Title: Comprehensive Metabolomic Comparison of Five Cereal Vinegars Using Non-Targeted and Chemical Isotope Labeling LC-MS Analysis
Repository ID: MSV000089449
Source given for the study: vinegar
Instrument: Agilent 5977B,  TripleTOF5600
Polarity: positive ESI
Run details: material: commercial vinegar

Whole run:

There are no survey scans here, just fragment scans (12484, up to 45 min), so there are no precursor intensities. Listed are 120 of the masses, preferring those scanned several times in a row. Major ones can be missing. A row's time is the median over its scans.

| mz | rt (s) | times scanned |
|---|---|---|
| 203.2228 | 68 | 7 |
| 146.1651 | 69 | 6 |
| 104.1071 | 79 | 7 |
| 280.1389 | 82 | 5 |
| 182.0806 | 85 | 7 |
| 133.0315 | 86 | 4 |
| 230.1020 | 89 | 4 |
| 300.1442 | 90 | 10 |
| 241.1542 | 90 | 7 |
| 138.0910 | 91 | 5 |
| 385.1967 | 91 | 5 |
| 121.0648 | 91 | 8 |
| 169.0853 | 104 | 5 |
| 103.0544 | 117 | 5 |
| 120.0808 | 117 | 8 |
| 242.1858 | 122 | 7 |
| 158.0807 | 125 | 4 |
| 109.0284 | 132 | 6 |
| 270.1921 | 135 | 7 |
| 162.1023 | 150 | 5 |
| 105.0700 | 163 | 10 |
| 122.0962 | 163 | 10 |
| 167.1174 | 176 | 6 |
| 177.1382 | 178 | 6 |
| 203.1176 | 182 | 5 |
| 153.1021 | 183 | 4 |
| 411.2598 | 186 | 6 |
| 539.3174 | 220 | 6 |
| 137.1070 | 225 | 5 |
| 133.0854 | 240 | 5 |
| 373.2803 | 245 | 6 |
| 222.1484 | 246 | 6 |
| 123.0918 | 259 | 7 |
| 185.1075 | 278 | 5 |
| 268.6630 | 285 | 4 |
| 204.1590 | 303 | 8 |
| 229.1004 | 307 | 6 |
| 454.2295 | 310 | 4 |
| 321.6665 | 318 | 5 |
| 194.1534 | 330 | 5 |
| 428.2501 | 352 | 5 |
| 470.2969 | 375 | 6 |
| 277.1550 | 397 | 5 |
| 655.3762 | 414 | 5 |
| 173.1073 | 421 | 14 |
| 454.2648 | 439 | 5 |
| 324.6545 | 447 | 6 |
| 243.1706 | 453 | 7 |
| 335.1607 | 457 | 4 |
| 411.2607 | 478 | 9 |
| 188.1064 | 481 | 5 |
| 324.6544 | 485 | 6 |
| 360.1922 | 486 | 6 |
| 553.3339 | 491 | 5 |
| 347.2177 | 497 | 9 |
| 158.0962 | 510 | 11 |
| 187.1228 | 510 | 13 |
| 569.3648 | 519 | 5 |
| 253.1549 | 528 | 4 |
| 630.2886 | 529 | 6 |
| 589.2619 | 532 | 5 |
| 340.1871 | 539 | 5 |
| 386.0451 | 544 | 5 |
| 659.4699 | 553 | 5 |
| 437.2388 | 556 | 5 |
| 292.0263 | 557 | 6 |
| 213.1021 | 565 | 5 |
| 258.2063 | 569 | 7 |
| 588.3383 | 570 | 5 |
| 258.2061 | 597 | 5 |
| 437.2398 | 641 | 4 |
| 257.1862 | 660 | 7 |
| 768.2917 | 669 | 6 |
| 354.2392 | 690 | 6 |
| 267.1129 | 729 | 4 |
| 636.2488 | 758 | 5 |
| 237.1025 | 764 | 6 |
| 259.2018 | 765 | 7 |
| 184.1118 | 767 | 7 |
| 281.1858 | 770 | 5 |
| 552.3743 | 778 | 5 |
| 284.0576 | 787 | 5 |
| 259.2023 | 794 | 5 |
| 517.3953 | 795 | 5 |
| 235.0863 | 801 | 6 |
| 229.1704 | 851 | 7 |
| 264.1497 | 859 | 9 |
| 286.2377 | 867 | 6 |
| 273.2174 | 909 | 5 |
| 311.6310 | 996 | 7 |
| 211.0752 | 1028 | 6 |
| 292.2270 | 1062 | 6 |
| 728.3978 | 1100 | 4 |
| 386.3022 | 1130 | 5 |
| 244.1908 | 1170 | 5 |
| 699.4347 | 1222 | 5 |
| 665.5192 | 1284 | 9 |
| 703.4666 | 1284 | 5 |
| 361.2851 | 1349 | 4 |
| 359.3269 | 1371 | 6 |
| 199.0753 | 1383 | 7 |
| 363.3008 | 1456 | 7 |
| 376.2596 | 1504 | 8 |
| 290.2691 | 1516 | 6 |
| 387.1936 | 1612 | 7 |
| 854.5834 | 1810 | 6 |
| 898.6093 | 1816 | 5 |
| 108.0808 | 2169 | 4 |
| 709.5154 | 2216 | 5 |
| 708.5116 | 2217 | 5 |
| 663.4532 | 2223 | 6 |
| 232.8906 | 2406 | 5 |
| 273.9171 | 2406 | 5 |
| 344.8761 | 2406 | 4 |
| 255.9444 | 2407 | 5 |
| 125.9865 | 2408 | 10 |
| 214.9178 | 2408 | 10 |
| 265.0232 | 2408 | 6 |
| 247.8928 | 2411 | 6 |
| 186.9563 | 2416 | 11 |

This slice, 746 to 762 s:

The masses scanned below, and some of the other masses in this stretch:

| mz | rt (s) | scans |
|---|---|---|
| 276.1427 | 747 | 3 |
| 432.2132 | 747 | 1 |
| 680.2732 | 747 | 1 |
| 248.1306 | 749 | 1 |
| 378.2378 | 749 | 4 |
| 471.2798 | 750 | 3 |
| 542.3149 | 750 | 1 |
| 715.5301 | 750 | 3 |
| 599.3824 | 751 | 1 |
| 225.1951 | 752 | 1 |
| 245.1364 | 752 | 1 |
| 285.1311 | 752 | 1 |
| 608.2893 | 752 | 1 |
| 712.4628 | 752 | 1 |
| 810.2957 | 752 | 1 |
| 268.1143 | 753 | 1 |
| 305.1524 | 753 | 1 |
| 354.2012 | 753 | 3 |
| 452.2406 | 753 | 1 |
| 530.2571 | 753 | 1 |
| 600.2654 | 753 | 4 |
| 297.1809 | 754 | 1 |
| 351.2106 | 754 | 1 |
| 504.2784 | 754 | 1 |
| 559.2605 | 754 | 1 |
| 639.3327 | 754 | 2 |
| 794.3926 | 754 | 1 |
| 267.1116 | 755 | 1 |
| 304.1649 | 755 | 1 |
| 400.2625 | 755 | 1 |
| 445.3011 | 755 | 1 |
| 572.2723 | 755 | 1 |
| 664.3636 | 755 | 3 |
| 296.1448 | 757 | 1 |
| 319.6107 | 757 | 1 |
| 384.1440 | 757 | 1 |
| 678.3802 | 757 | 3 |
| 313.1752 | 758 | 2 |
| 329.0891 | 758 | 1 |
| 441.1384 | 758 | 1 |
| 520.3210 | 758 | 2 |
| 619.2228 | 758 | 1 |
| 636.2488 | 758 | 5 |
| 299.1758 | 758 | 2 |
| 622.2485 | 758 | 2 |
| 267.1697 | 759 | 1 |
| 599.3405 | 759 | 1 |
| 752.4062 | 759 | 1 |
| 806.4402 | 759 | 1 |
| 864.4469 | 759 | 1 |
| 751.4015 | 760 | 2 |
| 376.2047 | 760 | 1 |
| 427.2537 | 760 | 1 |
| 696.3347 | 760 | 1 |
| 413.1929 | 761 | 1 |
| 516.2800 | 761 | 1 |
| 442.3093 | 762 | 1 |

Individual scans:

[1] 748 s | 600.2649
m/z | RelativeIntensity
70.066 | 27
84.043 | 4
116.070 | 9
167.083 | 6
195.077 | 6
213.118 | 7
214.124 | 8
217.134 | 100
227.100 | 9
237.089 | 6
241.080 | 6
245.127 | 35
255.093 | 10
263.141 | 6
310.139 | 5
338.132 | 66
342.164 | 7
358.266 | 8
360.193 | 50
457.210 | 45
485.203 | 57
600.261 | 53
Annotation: Ion C29H38N5O9+, likely [M+H]+ of C29H37N5O9; structure open. Class: Polypeptides.
Fragment ions:
  m/z 116.070 C5H10NO2+
  m/z 167.083 C8H11N2O2+
  m/z 195.077 C9H11N2O3+
  m/z 213.118 C5H17N4O5+
  m/z 217.134 C13H17N2O+
  m/z 237.089 C11H13N2O4+
  m/z 310.139 C14H20N3O5+
  m/z 338.132 C10H20N5O8+
  m/z 485.203 C24H29N4O7+
  m/z 600.261 C29H38N5O9+ (precursor)
Ranked candidates for C29H37N5O9 [M+H]+:
  O=C(O)CCC(NC(=O)C1CCC(=O)N1)C(=O)N1CCCC1C(=O)NC(Cc1ccccc1)C(=O)N1CCCC1C(=O)O (in silico) (0.13)
  not listed (0.87)

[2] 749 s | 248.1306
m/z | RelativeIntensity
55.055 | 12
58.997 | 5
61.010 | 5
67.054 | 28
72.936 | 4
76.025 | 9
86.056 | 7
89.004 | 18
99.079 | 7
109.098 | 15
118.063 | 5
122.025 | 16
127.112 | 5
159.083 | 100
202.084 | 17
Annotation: Small ions: 55.055 C4H7+. Candidate ion formulas, none certain: C11H22NO3S+ 0.15. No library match.

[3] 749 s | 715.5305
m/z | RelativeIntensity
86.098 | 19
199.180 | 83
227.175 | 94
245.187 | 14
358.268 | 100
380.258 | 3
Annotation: The ion is C36H71N6O8+.
Fragment ions:
  m/z 86.098 C5H12N+
  m/z 199.180 C11H23N2O+
  m/z 227.175 C12H23N2O2+
  m/z 245.187 C12H25N2O3+
  m/z 358.268 C18H36N3O4+

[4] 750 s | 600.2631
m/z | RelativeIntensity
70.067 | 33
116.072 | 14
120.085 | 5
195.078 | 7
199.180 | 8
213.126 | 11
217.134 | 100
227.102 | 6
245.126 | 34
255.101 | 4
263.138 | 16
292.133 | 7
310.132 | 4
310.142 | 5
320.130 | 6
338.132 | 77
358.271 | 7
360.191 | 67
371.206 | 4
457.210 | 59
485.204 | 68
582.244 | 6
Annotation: Ion C29H38N5O9+, likely [M+H]+ of C29H37N5O9; structure open. Class: Polypeptides.
Fragment ions:
  m/z 195.078 C9H11N2O3+
  m/z 199.180 C11H23N2O+
  m/z 213.126 C13H15N3+•
  m/z 217.134 C13H17N2O+
  m/z 227.102 C10H15N2O4+
  m/z 255.101 C16H15O3+
  m/z 263.138 C14H19N2O3+
  m/z 292.133 C19H18NO2+
  m/z 320.130 C20H18NO3+
  m/z 338.132 C10H20N5O8+
  m/z 360.191 C19H26N3O4+
  m/z 485.204 C24H29N4O7+
Ranked candidates for C29H37N5O9 [M+H]+:
  O=C(O)CCC(NC(=O)C1CCC(=O)N1)C(=O)N1CCCC1C(=O)NC(Cc1ccccc1)C(=O)N1CCCC1C(=O)O (in silico) (0.13)
  not listed (0.87)

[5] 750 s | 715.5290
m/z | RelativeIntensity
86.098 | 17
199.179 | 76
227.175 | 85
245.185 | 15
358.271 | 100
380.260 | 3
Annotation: The ion is C36H71N6O8+.
Fragment ions:
  m/z 227.175 C12H23N2O2+
  m/z 245.185 C12H25N2O3+
  m/z 358.271 C18H36N3O4+

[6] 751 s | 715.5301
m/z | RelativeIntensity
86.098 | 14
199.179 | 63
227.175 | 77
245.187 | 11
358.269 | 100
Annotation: The ion is C36H71N6O8+.
Fragment ions:
  m/z 86.098 C5H12N+
  m/z 227.175 C12H23N2O2+
  m/z 245.187 C12H25N2O3+
  m/z 358.269 C18H36N3O4+

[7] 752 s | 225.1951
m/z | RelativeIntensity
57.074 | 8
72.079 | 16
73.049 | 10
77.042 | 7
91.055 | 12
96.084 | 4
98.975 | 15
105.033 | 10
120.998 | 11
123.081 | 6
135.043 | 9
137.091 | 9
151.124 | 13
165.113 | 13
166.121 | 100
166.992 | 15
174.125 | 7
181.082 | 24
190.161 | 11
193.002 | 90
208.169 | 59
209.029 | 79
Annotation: Neutral losses: NH3 to 208.169. Small ions: 151.124 C9H15N2+. No confident formula. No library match.

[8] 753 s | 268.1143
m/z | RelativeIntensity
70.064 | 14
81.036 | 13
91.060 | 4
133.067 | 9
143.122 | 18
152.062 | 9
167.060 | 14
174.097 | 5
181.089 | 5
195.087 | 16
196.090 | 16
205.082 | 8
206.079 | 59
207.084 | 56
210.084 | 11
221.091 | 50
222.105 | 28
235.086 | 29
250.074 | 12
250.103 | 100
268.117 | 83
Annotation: Best ion formula, uncertain: C16H15N2O2+. The selected precursor is its M+1 isotope peak.

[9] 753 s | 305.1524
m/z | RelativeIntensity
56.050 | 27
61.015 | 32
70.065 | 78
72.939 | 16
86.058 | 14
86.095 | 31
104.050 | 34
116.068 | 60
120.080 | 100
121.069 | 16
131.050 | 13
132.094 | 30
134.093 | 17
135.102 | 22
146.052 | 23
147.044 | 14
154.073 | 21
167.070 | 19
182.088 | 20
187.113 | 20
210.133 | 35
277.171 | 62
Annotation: Small ions: 135.102 C6H15O3+, 104.050 C7H6N+, 86.095 C5H12N+, 70.065 C4H8N+, 56.050 C3H6N+. No confident formula. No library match.

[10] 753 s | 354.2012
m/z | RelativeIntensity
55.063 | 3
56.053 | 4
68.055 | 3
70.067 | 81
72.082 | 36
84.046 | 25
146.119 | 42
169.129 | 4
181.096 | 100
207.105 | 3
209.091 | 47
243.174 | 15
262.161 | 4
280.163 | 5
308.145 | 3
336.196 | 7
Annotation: The ion is C17H28N3O5+. This ion alone may not settle the call.
Fragment ions:
  m/z 72.082 C4H10N+
  m/z 181.096 C9H13N2O2+
  m/z 209.091 C10H13N2O3+
  m/z 243.174 C15H21N3+•

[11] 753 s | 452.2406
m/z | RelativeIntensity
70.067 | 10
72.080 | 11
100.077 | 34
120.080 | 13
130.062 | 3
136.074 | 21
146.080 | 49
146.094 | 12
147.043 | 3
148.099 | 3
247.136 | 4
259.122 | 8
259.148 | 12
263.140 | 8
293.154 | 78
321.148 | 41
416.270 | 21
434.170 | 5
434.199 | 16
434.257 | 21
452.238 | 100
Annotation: Small ions: 146.080 C6H12NO3+, 72.080 C4H10N+. No confident formula. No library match.

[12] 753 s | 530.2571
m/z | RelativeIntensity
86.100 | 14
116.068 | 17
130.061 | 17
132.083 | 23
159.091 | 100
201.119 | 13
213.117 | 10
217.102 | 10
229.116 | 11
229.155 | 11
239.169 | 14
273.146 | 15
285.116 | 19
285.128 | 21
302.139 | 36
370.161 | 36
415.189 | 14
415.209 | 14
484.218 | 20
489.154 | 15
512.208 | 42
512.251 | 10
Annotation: Neutral losses: C2H6O to 484.218. Small ions: 159.091 C10H11N2+. No confident formula. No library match.

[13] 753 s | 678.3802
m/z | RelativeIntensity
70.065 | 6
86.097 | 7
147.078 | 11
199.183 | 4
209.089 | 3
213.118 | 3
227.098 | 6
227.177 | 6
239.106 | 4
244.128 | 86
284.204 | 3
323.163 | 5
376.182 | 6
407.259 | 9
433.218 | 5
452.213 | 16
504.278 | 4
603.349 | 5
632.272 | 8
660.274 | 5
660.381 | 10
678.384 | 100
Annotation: Ion C32H52N7O9+, likely [M+H]+ of C32H51N7O9; structure open. Class: Polypeptides. A better scan would help confirm this.
Fragment ions:
  m/z 70.065 C4H8N+
  m/z 86.097 C5H12N+
  m/z 147.078 C5H11N2O3+
  m/z 227.098 C5H15N4O6+
  m/z 227.177 C12H23N2O2+
  m/z 376.182 C14H26N5O7+
  m/z 603.349 C30H47N6O7+ loss of C2H5NO2
  m/z 678.384 C32H52N7O9+ (precursor)

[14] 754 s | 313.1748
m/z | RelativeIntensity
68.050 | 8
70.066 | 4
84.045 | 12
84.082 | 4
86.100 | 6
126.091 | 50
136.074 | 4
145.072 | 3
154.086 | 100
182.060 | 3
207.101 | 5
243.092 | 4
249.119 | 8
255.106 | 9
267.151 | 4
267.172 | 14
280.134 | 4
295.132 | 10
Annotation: Ion C15H25N2O5+, likely [M+H]+ of C15H24N2O5; structure open.
Fragment ions:
  m/z 68.050 C4H6N+
  m/z 84.045 C4H6NO+
  m/z 126.091 C7H12NO+
  m/z 154.086 C8H12NO2+
  m/z 207.101 C12H15O3+
  m/z 267.172 C14H23N2O3+ loss of CH2O2

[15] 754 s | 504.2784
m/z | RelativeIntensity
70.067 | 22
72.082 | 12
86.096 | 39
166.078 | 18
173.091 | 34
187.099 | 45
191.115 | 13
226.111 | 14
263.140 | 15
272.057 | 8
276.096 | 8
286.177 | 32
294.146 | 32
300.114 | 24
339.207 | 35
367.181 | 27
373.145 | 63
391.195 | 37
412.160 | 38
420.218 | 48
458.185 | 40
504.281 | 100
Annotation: Small ions: 86.096 C5H12N+, 72.082 C4H10N+. No confident formula. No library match.

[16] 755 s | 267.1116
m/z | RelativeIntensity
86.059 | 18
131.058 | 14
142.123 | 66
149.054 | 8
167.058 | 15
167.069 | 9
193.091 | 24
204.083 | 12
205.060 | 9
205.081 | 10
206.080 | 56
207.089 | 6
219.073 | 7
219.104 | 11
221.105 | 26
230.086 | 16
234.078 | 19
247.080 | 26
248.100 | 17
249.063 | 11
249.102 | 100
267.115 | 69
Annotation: Ion C16H15N2O2+, likely [M+H]+ of C16H14N2O2; structure open.

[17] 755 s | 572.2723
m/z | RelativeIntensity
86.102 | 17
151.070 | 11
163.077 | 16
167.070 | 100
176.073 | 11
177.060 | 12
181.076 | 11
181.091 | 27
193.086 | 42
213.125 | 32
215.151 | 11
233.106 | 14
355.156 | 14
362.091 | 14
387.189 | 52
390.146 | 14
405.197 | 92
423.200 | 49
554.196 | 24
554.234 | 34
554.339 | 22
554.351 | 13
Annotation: Best ion formula, uncertain: C27H42NO12+. The call may need more than this one scan.
Fragment ions:
  m/z 163.077 C10H11O2+
  m/z 167.070 C9H11O3+
  m/z 193.086 C11H13O3+
  m/z 233.106 C13H15NO3+•
  m/z 405.197 C15H33O12+
  m/z 423.200 C22H31O8+
  m/z 554.234 C27H38O12+•

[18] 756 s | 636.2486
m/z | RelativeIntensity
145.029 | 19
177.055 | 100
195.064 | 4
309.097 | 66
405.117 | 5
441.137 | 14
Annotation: Ion C27H42NO16+, likely [M+NH4]+ of C27H38O16; structure open.
Fragment ions:
  m/z 145.029 C9H5O2+
  m/z 177.055 C10H9O3+
  m/z 309.097 C15H17O7+
  m/z 441.137 C20H25O11+

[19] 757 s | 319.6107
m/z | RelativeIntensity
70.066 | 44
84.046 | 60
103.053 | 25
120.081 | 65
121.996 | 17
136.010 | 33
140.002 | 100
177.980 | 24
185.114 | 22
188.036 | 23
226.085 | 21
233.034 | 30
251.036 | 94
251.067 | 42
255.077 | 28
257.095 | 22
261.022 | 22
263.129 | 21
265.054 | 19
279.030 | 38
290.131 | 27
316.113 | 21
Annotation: No confident formula. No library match.

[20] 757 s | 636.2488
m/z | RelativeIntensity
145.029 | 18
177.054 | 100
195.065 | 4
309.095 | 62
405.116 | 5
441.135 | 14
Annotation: Ion C27H42NO16+, likely [M+NH4]+ of C27H38O16; structure open. Class: Cinnamic acids and derivatives.
Fragment ions:
  m/z 145.029 C9H5O2+
  m/z 177.054 C10H9O3+
  m/z 195.065 C10H11O4+
  m/z 309.095 C15H17O7+

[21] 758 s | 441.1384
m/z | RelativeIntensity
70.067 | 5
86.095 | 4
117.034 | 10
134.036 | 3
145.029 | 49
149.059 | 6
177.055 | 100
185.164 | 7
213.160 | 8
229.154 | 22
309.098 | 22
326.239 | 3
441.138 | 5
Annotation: The ion is C20H25O11+. Class: Cinnamic acids and derivatives.
Fragment ions:
  m/z 117.034 C8H5O+
  m/z 145.029 C9H5O2+
  m/z 149.059 C9H9O2+
  m/z 177.055 C10H9O3+
  m/z 309.098 C15H17O7+
  m/z 441.138 C20H25O11+ (precursor)

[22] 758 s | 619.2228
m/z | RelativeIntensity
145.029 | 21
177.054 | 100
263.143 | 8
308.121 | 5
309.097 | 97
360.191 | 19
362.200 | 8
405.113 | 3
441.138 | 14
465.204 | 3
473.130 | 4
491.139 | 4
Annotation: Appears at about the same time as scan 18, and together they fit one molecule, C27H38O16, as [M+NH4]+ there and [M+H]+ here. So this ion is probably C27H39O16+.
Fragment ions:
  m/z 145.029 C9H5O2+
  m/z 177.054 C10H9O3+
  m/z 263.143 C19H19O+
  m/z 309.097 C15H17O7+
  m/z 360.191 C21H28O5+•
  m/z 441.138 C20H25O11+
  m/z 491.139 C20H27O14+

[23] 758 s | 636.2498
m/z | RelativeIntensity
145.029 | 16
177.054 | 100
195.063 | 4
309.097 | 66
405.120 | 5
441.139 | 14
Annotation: Ion C27H42NO16+, likely [M+NH4]+ of C27H38O16; structure open.
Fragment ions:
  m/z 145.029 C9H5O2+
  m/z 177.054 C10H9O3+
  m/z 309.097 C15H17O7+
  m/z 441.139 C20H25O11+

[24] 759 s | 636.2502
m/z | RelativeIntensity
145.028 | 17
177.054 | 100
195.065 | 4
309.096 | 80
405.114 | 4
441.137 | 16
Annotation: Ion C27H42NO16+, likely [M+NH4]+ of C27H38O16; structure open. Class: Cinnamic acids and derivatives.
Fragment ions:
  m/z 145.028 C9H5O2+
  m/z 177.054 C10H9O3+
  m/z 309.096 C15H17O7+
  m/z 441.137 C20H25O11+

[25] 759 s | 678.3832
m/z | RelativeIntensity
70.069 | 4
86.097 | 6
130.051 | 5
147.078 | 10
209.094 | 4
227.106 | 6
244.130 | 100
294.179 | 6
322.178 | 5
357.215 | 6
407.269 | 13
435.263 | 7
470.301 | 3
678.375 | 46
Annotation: Ion C32H52N7O9+, likely [M+H]+ of C32H51N7O9; structure open. Class: Polypeptides.
Fragment ions:
  m/z 86.097 C5H12N+
  m/z 130.051 C5H8NO3+
  m/z 407.269 C26H35N2O2+
  m/z 678.375 C32H52N7O9+ (precursor)

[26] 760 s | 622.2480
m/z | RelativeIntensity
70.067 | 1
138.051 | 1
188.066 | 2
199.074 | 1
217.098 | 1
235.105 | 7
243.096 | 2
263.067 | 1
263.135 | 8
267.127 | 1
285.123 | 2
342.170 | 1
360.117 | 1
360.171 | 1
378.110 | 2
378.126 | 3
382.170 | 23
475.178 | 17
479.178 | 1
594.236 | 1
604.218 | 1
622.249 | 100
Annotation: Appears at about the same time as scan 1, and together they fit one molecule, C29H37N5O9, as [M+H]+ there and [M+Na]+ here. That would make the ion C29H37N5NaO9+.
Fragment ions:
  m/z 188.066 C6H10N3O4+
  m/z 199.074 C11H12NaO2+
  m/z 243.096 C8H16N2NaO5+
  m/z 378.110 C20H16N3O5+
  m/z 622.249 C29H37N5NaO9+ (precursor)

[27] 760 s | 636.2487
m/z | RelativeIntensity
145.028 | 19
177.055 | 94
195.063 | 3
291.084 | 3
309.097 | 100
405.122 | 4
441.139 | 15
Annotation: Ion C27H42NO16+, likely [M+NH4]+ of C27H38O16; structure open. Class: Cinnamic acids and derivatives.
Fragment ions:
  m/z 145.028 C9H5O2+
  m/z 177.055 C10H9O3+
  m/z 309.097 C15H17O7+
  m/z 441.139 C20H25O11+

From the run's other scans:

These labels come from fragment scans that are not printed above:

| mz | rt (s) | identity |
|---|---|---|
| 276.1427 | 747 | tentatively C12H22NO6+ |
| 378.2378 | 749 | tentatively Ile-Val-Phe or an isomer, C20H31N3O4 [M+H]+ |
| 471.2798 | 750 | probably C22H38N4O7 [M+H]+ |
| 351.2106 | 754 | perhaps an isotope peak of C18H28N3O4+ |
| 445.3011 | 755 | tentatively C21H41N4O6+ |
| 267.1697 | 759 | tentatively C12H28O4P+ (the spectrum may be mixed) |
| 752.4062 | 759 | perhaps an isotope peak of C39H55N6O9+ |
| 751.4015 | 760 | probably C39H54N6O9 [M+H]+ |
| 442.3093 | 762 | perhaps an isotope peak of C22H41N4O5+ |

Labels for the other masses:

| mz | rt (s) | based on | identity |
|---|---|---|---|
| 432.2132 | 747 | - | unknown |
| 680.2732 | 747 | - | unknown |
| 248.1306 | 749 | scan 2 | unknown |
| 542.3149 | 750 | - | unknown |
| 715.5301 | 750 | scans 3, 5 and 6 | C36H71N6O8+ |
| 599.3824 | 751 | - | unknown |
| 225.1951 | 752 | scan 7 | unknown |
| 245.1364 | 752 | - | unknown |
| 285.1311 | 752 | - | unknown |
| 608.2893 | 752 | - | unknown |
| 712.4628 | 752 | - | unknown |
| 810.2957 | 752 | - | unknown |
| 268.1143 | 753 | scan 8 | perhaps an isotope peak of C16H15N2O2+ |
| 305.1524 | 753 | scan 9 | unknown |
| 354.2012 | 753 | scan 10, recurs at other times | probably C17H28N3O5+ (perhaps background, or a peak's tail) |
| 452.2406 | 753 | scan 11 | unknown |
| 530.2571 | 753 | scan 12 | unknown |
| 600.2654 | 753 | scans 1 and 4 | probably C29H37N5O9 [M+H]+ |
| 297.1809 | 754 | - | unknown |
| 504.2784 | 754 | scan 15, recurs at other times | unknown (perhaps background, or a peak's tail) |
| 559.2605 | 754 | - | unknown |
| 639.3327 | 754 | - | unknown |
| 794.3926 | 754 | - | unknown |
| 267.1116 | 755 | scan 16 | probably C16H14N2O2 [M+H]+ |
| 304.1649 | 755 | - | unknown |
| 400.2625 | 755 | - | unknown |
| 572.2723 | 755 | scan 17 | tentatively C27H42NO12+ |
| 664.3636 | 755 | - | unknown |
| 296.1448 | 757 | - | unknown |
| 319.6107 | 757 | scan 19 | unknown |
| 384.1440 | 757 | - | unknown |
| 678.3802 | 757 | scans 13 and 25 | probably C32H51N7O9 [M+H]+ |
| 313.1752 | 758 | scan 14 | probably C15H24N2O5 [M+H]+ |
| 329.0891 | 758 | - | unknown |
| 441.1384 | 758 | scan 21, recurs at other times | C20H25O11+ (perhaps background, or a peak's tail) |
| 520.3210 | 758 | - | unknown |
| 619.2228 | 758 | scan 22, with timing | probably [M+H]+ of the molecule that gives 636.2488 (C27H38O16) |
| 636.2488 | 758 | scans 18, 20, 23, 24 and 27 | probably C27H38O16 [M+NH4]+ |
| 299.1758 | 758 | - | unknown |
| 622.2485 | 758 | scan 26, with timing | probably [M+Na]+ of the molecule that gives 600.2654 (C29H37N5O9) |
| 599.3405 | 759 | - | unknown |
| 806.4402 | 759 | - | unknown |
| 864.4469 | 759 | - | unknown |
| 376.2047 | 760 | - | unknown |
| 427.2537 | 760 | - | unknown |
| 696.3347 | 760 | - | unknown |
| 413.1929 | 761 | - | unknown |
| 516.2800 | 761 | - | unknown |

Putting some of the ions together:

- At 753 s, 2 masses probably come from one molecule, C29H37N5O9: 600.2654 [M+H]+ and 622.2485 [M+Na]+.
- At 758 s, 2 masses probably come from one molecule, C27H38O16: 636.2488 [M+NH4]+ and 619.2228 [M+H]+.